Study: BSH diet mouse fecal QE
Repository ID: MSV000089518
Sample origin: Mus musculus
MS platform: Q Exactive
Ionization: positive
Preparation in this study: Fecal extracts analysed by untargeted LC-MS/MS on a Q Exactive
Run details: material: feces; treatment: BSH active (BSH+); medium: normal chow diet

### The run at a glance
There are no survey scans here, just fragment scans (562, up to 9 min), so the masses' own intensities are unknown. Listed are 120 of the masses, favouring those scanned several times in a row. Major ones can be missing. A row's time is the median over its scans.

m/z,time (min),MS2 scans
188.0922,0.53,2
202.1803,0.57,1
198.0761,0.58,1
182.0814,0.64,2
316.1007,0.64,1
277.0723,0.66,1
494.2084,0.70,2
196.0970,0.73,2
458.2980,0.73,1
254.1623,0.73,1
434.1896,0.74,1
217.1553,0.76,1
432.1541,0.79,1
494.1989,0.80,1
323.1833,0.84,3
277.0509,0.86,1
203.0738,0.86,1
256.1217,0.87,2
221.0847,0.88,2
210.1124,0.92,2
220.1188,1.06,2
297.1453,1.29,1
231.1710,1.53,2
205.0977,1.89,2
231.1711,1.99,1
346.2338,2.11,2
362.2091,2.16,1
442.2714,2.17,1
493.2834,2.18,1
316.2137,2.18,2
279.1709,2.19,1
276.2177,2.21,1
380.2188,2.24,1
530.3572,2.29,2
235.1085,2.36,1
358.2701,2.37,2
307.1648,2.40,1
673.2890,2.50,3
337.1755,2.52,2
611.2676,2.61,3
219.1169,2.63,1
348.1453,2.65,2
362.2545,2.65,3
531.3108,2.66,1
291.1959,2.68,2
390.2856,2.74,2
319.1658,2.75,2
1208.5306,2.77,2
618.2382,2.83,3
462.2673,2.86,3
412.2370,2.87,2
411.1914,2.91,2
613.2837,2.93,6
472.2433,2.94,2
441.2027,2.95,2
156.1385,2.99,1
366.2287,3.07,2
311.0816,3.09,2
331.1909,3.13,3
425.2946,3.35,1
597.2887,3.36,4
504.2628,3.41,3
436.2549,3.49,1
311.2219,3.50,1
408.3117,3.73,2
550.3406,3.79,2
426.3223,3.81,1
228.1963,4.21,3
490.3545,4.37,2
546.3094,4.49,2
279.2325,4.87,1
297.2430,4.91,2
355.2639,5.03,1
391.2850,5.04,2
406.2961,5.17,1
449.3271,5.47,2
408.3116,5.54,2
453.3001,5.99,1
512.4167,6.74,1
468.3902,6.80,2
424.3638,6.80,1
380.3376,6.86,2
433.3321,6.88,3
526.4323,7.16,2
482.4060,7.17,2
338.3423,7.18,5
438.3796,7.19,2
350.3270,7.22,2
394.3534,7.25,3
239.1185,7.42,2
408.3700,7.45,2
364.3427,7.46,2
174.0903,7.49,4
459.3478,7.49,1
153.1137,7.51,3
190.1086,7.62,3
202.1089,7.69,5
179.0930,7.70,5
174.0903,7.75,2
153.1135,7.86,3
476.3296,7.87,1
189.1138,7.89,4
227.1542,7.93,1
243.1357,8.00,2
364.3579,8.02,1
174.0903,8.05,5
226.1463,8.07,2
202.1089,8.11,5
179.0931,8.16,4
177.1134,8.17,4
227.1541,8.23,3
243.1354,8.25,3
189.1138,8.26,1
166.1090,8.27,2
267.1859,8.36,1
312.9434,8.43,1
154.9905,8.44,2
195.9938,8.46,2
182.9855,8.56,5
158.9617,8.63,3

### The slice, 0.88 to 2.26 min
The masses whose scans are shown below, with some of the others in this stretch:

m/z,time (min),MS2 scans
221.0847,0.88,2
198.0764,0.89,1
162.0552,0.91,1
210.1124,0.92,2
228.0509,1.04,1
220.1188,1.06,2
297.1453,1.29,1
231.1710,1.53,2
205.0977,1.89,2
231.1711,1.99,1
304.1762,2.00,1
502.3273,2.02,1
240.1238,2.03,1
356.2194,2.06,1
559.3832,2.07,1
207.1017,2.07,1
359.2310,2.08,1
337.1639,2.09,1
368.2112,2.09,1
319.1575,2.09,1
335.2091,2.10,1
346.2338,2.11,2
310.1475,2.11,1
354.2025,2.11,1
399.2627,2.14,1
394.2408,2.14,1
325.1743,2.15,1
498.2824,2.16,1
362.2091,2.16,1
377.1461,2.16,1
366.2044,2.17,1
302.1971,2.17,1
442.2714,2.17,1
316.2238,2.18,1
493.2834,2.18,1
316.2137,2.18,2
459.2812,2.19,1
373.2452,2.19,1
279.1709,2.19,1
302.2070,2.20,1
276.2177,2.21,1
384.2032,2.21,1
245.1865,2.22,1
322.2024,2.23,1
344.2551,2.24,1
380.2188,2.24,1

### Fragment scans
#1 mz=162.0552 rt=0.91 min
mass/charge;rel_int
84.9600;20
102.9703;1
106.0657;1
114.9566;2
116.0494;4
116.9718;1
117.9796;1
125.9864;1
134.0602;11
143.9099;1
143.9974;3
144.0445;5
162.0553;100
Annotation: Best ion formula, uncertain: C9H8NO2+.

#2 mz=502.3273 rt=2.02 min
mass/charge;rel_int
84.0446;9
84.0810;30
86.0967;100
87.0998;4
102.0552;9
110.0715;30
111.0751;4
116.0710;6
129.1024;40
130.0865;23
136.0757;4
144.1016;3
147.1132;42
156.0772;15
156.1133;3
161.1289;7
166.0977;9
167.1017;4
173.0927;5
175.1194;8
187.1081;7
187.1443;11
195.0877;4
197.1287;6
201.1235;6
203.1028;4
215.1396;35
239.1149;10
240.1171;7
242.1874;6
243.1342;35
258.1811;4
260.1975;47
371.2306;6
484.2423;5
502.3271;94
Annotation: Fragments with one fitting formula: 173.0927 C7H13N2O3+, 166.0977 C8H12N3O+, 161.1289 C7H17N2O2+, 156.0772 C6H10N3O2+, 147.1132 C6H15N2O2+, 130.0865 C6H12NO2+, 129.1024 C6H13N2O+, 116.0710 C5H10NO2+, 110.0715 C5H8N3+, 102.0552 C4H8NO2+, 86.0967 C5H12N+, 84.0810 C5H10N+, 84.0446 C4H6NO+.

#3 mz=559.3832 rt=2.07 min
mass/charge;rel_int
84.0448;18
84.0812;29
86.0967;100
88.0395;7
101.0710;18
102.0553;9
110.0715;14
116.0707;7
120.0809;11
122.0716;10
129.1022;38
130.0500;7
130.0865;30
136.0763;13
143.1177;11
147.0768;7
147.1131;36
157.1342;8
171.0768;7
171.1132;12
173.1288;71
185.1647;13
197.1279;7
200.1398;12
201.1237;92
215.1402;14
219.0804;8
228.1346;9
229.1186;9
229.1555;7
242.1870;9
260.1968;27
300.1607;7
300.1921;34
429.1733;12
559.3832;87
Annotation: Fragments with one fitting formula: 173.1288 C8H17N2O2+, 171.1132 C8H15N2O2+, 171.0768 C7H11N2O3+, 157.1342 C8H17N2O+, 147.1131 C6H15N2O2+, 147.0768 C5H11N2O3+, 143.1177 C7H15N2O+, 136.0763 C8H10NO+, 130.0865 C6H12NO2+, 130.0500 C5H8NO3+, 129.1022 C6H13N2O+, 122.0716 C6H8N3+, 120.0809 C8H10N+, 116.0707 C5H10NO2+, 110.0715 C5H8N3+, 102.0553 C4H8NO2+, 101.0710 C4H9N2O+, 88.0395 C3H6NO2+, 86.0967 C5H12N+, 84.0812 C5H10N+, 84.0448 C4H6NO+. Formula candidates: C26H51N6O7+ 0.23.

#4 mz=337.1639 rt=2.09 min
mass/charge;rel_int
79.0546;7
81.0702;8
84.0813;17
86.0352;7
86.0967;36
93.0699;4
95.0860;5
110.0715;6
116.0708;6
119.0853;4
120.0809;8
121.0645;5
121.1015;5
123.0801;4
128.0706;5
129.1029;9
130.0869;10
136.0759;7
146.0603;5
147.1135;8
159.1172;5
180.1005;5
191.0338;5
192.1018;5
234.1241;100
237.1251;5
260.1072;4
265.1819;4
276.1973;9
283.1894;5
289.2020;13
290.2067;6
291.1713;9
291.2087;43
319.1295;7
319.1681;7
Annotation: Fragments with one fitting formula: 147.1135 C6H15N2O2+, 136.0759 C8H10NO+, 130.0869 C6H12NO2+, 129.1029 C6H13N2O+, 120.0809 C8H10N+, 116.0708 C5H10NO2+, 110.0715 C5H8N3+, 95.0860 C7H11+, 86.0967 C5H12N+, 84.0813 C5H10N+, 81.0702 C6H9+, 79.0546 C6H7+.

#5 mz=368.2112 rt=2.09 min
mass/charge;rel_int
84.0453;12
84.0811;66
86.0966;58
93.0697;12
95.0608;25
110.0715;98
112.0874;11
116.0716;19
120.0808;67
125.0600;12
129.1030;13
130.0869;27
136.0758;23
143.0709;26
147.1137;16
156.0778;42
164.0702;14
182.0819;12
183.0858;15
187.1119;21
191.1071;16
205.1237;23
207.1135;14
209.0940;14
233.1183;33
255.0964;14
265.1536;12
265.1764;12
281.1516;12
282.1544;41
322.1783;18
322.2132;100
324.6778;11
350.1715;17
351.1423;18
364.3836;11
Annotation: Fragments with one fitting formula: 143.0709 C7H11O3+, 136.0758 C8H10NO+, 130.0869 C6H12NO2+, 129.1030 C6H13N2O+, 125.0600 C7H9O2+, 120.0808 C8H10N+, 112.0874 C5H10N3+, 110.0715 C5H8N3+, 95.0608 C5H7N2+, 93.0697 C7H9+, 86.0966 C5H12N+, 84.0811 C5H10N+.

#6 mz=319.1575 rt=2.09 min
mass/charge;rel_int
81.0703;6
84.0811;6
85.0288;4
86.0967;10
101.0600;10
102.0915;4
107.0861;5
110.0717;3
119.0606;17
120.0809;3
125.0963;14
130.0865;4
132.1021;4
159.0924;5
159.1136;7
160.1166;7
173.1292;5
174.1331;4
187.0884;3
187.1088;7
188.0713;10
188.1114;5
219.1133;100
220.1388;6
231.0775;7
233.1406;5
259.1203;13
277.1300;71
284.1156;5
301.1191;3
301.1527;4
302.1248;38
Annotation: Fragments with one fitting formula: 125.0963 C8H13O+, 119.0606 C7H7N2+, 101.0600 C5H9O2+, 86.0967 C5H12N+, 84.0811 C5H10N+, 81.0703 C6H9+.

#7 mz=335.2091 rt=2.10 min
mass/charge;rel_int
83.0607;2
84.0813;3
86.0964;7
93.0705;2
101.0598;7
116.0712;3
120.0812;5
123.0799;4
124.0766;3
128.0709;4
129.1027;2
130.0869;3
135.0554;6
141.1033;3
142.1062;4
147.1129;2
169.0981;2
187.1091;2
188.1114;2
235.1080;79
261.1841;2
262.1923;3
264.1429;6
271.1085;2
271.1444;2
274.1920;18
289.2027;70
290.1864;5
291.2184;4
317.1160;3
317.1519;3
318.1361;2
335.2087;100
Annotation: Neutral losses: CH2O2 to 289.2027. Fragments with one fitting formula: 120.0812 C8H10N+, 101.0598 C5H9O2+, 86.0964 C5H12N+. Formula candidates: C17H27N4O3+ 0.38.

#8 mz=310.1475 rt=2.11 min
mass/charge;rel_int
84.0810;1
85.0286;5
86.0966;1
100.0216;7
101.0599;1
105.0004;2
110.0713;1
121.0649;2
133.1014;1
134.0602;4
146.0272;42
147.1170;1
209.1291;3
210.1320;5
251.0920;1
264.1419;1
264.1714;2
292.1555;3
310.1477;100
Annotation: Formula candidates: C16H24NO3S+ 0.80. Top candidate: [M+H]+ of C16H23NO3S. Assuming C16H24NO3S+: assigned product ions: 210.1320 C12H20NS+, 146.0272 C5H8NO2S+, 134.0602 C8H8NO+, 105.0004 C3H5O2S+, 100.0216 C4H6NS+, 85.0286 C4H5O2+.

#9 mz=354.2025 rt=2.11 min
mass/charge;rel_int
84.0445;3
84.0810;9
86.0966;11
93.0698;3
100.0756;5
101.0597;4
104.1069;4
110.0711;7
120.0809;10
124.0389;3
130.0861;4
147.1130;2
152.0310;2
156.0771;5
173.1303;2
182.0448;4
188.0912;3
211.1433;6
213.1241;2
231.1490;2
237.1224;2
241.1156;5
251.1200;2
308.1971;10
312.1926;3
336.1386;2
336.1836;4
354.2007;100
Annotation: Neutral losses: C2H2O to 312.1926, CH2O2 to 308.1971. Formula candidates: C17H28N3O5+ 0.56. Top candidate: [M+H]+ of C17H27N3O5. Assuming C17H28N3O5+: fragment formulas: 312.1926 C15H26N3O4+, 308.1971 C16H26N3O3+, 231.1490 C14H19N2O+, 213.1241 C10H17N2O3+, 188.0912 C8H14NO4+, 182.0448 C8H8NO4+, 156.0771 C6H10N3O2+, 147.1130 C6H15N2O2+, 130.0861 C6H12NO2+, 124.0389 C6H6NO2+, 120.0809 C8H10N+, 110.0711 C5H8N3+, 104.1069 C5H14NO+, 101.0597 C5H9O2+, 100.0756 C5H10NO+, 93.0698 C7H9+, 86.0966 C5H12N+, 84.0810 C5H10N+, 84.0445 C4H6NO+.

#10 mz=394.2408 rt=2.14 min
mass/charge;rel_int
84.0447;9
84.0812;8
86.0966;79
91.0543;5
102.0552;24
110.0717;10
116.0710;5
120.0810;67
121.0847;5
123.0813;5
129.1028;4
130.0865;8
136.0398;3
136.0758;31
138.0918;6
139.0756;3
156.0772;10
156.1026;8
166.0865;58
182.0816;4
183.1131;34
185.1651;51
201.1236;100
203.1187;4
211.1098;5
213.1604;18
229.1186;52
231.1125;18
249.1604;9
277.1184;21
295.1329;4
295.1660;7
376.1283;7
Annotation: Fragments with one fitting formula: 156.1026 C8H14NO2+, 156.0772 C6H10N3O2+, 138.0918 C8H12NO+, 136.0758 C8H10NO+, 130.0865 C6H12NO2+, 120.0810 C8H10N+, 116.0710 C5H10NO2+, 110.0717 C5H8N3+, 102.0552 C4H8NO2+, 91.0543 C7H7+, 86.0966 C5H12N+, 84.0812 C5H10N+, 84.0447 C4H6NO+.

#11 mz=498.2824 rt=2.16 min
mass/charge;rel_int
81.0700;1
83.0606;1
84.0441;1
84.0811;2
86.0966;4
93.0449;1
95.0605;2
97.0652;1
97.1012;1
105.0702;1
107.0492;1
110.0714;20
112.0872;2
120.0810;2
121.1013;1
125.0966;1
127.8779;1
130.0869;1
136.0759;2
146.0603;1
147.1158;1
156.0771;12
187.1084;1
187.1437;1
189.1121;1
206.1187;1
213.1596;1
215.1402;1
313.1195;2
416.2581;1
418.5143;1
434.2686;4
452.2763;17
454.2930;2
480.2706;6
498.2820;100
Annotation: Neutral losses: H2O to 480.2706, CO2 to 454.2930, CH2O2 to 452.2763. Formula candidates: C24H40N3O8+ 0.74. Top candidate: [M+H]+ of C24H39N3O8. Assuming C24H40N3O8+: fragments: 480.2706 C24H38N3O7+, 454.2930 C23H40N3O6+, 452.2763 C23H38N3O6+, 215.1402 C10H19N2O3+, 213.1596 C11H21N2O2+, 206.1187 C12H16NO2+, 187.1437 C9H19N2O2+, 187.1084 C8H15N2O3+, 156.0771 C6H10N3O2+, 146.0603 C9H8NO+, 136.0759 C8H10NO+, 125.0966 C8H13O+, 121.1013 C9H13+, 120.0810 C8H10N+, 112.0872 C5H10N3+, 110.0714 C5H8N3+, 97.1012 C7H13+, 97.0652 C6H9O+, 95.0605 C5H7N2+, 93.0449 C5H5N2+, 86.0966 C5H12N+, 84.0811 C5H10N+, 84.0441 C4H6NO+, 83.0606 C4H7N2+. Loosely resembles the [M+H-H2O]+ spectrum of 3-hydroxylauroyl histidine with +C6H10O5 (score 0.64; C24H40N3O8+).

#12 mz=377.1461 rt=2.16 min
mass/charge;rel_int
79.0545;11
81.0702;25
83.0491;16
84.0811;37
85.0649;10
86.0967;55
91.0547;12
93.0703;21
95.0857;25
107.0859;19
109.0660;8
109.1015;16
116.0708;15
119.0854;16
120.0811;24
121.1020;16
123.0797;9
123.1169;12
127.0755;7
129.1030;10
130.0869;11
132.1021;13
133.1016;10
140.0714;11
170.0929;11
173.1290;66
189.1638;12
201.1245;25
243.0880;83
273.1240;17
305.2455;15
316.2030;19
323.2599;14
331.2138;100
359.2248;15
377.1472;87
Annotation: Ion formula C17H21N4O6+; adduct and structure open. Class: Pteridines and derivatives.
Assigned peaks:
79.0545 = C6H7+
81.0702 = C6H9+
83.0491 = C5H7O+
84.0811 = C5H10N+
85.0649 = C5H9O+
86.0967 = C5H12N+
91.0547 = C7H7+
93.0703 = C7H9+
95.0857 = C7H11+
107.0859 = C8H11+
109.1015 = C8H13+
116.0708 = C5H10NO2+
119.0854 = C9H11+
120.0811 = C8H10N+
121.1020 = C9H13+
123.1169 = C9H15+
127.0755 = C7H11O2+
129.1030 = C6H13N2O+
130.0869 = C6H12NO2+
132.1021 = C6H14NO2+
133.1016 = C10H13+
140.0714 = C7H10NO2+
170.0929 = C7H12N3O2+
189.1638 = C14H21+ loss of C3N4O6
201.1245 = C9H17N2O3+ loss of C8H4N2O3
243.0880 = C12H11N4O2+ loss of C5H10O4
273.1240 = C15H17N2O3+ loss of C2H4N2O3
377.1472 = C17H21N4O6+ precursor

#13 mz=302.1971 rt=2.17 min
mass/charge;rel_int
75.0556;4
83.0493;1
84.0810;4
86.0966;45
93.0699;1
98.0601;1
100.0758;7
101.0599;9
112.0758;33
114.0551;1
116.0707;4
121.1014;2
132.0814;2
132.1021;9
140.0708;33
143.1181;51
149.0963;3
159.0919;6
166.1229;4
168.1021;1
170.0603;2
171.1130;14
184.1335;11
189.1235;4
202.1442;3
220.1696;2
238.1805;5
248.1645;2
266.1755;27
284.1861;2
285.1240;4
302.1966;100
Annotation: Best ion formula, uncertain: C15H28NO5+. A better scan would help confirm this.
Assigned peaks:
84.0810 = C5H10N+
86.0966 = C5H12N+
100.0758 = C5H10NO+
101.0599 = C5H9O2+
112.0758 = C6H10NO+ loss of C9H18O4
116.0707 = C5H10NO2+ loss of C10H18O3
132.1021 = C6H14NO2+ loss of C9H14O3
140.0708 = C7H10NO2+ loss of C8H18O3
149.0963 = C10H13O+
166.1229 = C10H16NO+ loss of C5H12O4
184.1335 = C10H18NO2+ loss of C5H10O3
202.1442 = C10H20NO3+ loss of C5H8O2
238.1805 = C14H24NO2+ loss of CH2O2 + H2O
248.1645 = C15H22NO2+ loss of 3 H2O
266.1755 = C15H24NO3+ loss of 2 H2O
302.1966 = C15H28NO5+ precursor

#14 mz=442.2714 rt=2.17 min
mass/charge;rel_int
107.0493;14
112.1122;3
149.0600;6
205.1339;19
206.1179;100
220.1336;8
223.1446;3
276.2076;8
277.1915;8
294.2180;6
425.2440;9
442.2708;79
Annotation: Ion C25H36N3O4+, likely [M+H]+ of C25H35N3O4; structure open. Class: Phenols.
Chance of each structure for C25H35N3O4 [M+H]+:
NCCCCN(CCCNC(=O)CCc1ccc(O)cc1)C(=O)CCc1ccc(O)cc1 (in silico) (0.11)
O=C(CCc1ccc(O)cc1)NCCCCNCCCNC(=O)CCc1ccc(O)cc1 (in silico) (0.05)
something else (0.84)
Assigned peaks:
107.0493 = C7H7O+
149.0600 = C9H9O2+
205.1339 = C12H17N2O+
206.1179 = C12H16NO2+
220.1336 = C13H18NO2+
276.2076 = C16H26N3O+ loss of C9H10O3
277.1915 = C16H25N2O2+ loss of C9H11NO2
294.2180 = C16H28N3O2+ loss of C9H8O2
425.2440 = C25H33N2O4+ loss of NH3
442.2708 = C25H36N3O4+ precursor

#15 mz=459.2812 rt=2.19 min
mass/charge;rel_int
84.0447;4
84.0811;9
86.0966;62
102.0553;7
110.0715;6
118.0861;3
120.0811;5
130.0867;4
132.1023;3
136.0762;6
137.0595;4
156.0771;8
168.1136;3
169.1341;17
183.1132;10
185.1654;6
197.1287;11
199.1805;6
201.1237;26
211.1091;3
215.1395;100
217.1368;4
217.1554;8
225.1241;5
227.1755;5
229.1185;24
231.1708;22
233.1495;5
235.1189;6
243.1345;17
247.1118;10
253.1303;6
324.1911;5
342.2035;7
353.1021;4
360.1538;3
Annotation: Ion C21H39N4O7+, likely [M+H]+ of C21H38N4O7; structure open.
Assigned peaks:
84.0811 = C5H10N+
86.0966 = C5H12N+
102.0553 = C4H8NO2+
110.0715 = C5H8N3+
120.0811 = C8H10N+
136.0762 = C8H10NO+
156.0771 = C6H10N3O2+
169.1341 = C9H17N2O+
183.1132 = C9H15N2O2+
185.1654 = C10H21N2O+
197.1287 = C10H17N2O2+
199.1805 = C11H23N2O+
201.1237 = C9H17N2O3+
215.1395 = C10H19N2O3+
217.1554 = C10H21N2O3+
225.1241 = C11H17N2O3+
227.1755 = C12H23N2O2+
229.1185 = C10H17N2O4+
231.1708 = C11H23N2O3+
233.1495 = C10H21N2O4+
243.1345 = C11H19N2O4+
247.1118 = C18H15O+
253.1303 = C11H17N4O3+
342.2035 = C16H28N3O5+ loss of C5H11NO2

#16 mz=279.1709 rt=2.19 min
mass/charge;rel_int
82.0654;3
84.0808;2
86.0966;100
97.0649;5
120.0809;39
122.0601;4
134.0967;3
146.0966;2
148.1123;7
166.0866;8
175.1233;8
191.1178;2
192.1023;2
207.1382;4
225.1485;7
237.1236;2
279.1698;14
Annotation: [M+H]+ of C15H22N2O3; a weak lead is H-Leu-Phe-OH, CC(C)CC(N)C(=O)NC(Cc1ccccc1)C(=O)O or something close to it. Class: Carboxylic acids and derivatives.
Assigned peaks:
86.0966 = C5H12N+ loss of C10H11NO3
97.0649 = C6H9O+ loss of C9H14N2O2
120.0809 = C8H10N+ loss of C7H13NO3
122.0601 = C7H8NO+ loss of C8H15NO2
148.1123 = C10H14N+ loss of C5H9NO3
166.0866 = C9H12NO2+ loss of C6H11NO
175.1233 = C11H15N2+ loss of C4H8O3
225.1485 = C13H21O3+ loss of C2H2N2
279.1698 = C15H23N2O3+ precursor

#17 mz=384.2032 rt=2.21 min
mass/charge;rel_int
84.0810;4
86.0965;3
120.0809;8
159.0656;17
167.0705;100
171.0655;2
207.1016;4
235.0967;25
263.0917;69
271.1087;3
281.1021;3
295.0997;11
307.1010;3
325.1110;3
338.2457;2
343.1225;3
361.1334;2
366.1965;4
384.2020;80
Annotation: Formula candidates: C19H30NO7+ 0.67. Top candidate: [M+H]+ of C19H29NO7. Assuming C19H30NO7+: fragment formulas: 235.0967 C13H15O4+, 167.0705 C9H11O3+, 159.0656 C7H11O4+, 120.0809 C8H10N+.

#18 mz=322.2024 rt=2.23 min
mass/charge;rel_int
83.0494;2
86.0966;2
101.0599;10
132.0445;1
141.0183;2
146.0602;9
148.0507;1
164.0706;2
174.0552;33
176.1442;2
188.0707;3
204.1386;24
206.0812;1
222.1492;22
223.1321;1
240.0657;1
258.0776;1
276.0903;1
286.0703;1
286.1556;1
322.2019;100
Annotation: Best ion formula, uncertain: C18H28NO4+. A better scan would help confirm this.
Assigned peaks:
83.0494 = C5H7O+
86.0966 = C5H12N+
101.0599 = C5H9O2+
132.0445 = C8H6NO+ loss of C10H22O3
141.0183 = C6H5O4+ loss of C12H23N
146.0602 = C9H8NO+ loss of C9H20O3
164.0706 = C9H10NO2+ loss of C9H18O2
174.0552 = C10H8NO2+
176.1442 = C12H18N+ loss of C6H10O4
204.1386 = C13H18NO+ loss of C5H10O3
206.0812 = C11H12NO3+ loss of C7H16O
222.1492 = C13H20NO2+ loss of C5H8O2
322.2019 = C18H28NO4+ precursor

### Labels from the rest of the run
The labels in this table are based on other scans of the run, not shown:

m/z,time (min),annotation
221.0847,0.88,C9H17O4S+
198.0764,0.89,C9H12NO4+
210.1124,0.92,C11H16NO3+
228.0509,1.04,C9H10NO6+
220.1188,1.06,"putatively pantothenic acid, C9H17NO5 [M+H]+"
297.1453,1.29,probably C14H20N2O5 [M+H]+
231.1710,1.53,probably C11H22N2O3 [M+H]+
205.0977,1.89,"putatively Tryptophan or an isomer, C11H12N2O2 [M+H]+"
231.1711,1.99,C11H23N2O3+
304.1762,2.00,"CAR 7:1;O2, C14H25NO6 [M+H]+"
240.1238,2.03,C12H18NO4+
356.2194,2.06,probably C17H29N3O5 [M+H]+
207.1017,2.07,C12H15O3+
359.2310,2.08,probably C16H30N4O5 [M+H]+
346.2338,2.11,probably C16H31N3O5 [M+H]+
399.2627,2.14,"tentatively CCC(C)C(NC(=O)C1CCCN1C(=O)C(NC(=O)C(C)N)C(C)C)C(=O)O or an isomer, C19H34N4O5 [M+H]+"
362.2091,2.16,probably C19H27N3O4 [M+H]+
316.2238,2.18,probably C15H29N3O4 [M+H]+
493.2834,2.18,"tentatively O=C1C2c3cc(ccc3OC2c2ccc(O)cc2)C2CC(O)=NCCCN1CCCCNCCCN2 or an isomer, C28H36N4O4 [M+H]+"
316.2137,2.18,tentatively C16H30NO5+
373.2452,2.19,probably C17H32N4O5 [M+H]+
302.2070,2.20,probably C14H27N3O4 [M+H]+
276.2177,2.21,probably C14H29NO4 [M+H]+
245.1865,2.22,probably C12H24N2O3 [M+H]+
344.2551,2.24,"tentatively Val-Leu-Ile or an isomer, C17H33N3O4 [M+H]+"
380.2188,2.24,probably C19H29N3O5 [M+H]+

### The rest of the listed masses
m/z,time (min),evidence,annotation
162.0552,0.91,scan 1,tentatively C9H8NO2+
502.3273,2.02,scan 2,unlabelled
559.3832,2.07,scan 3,unlabelled
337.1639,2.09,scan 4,unlabelled
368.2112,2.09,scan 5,unlabelled
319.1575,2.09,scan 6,unlabelled
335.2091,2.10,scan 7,unlabelled
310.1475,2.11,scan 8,unlabelled
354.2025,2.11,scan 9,unlabelled
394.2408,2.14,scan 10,unlabelled
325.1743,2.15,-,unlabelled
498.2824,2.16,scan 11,unlabelled
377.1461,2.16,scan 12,C17H21N4O6+
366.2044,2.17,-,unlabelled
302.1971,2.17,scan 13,tentatively C15H28NO5+
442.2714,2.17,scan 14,probably C25H35N3O4 [M+H]+
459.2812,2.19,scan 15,probably C21H38N4O7 [M+H]+
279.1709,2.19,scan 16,"tentatively H-Leu-Phe-OH or an isomer, C15H22N2O3 [M+H]+"
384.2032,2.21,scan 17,unlabelled
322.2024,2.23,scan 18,tentatively C18H28NO4+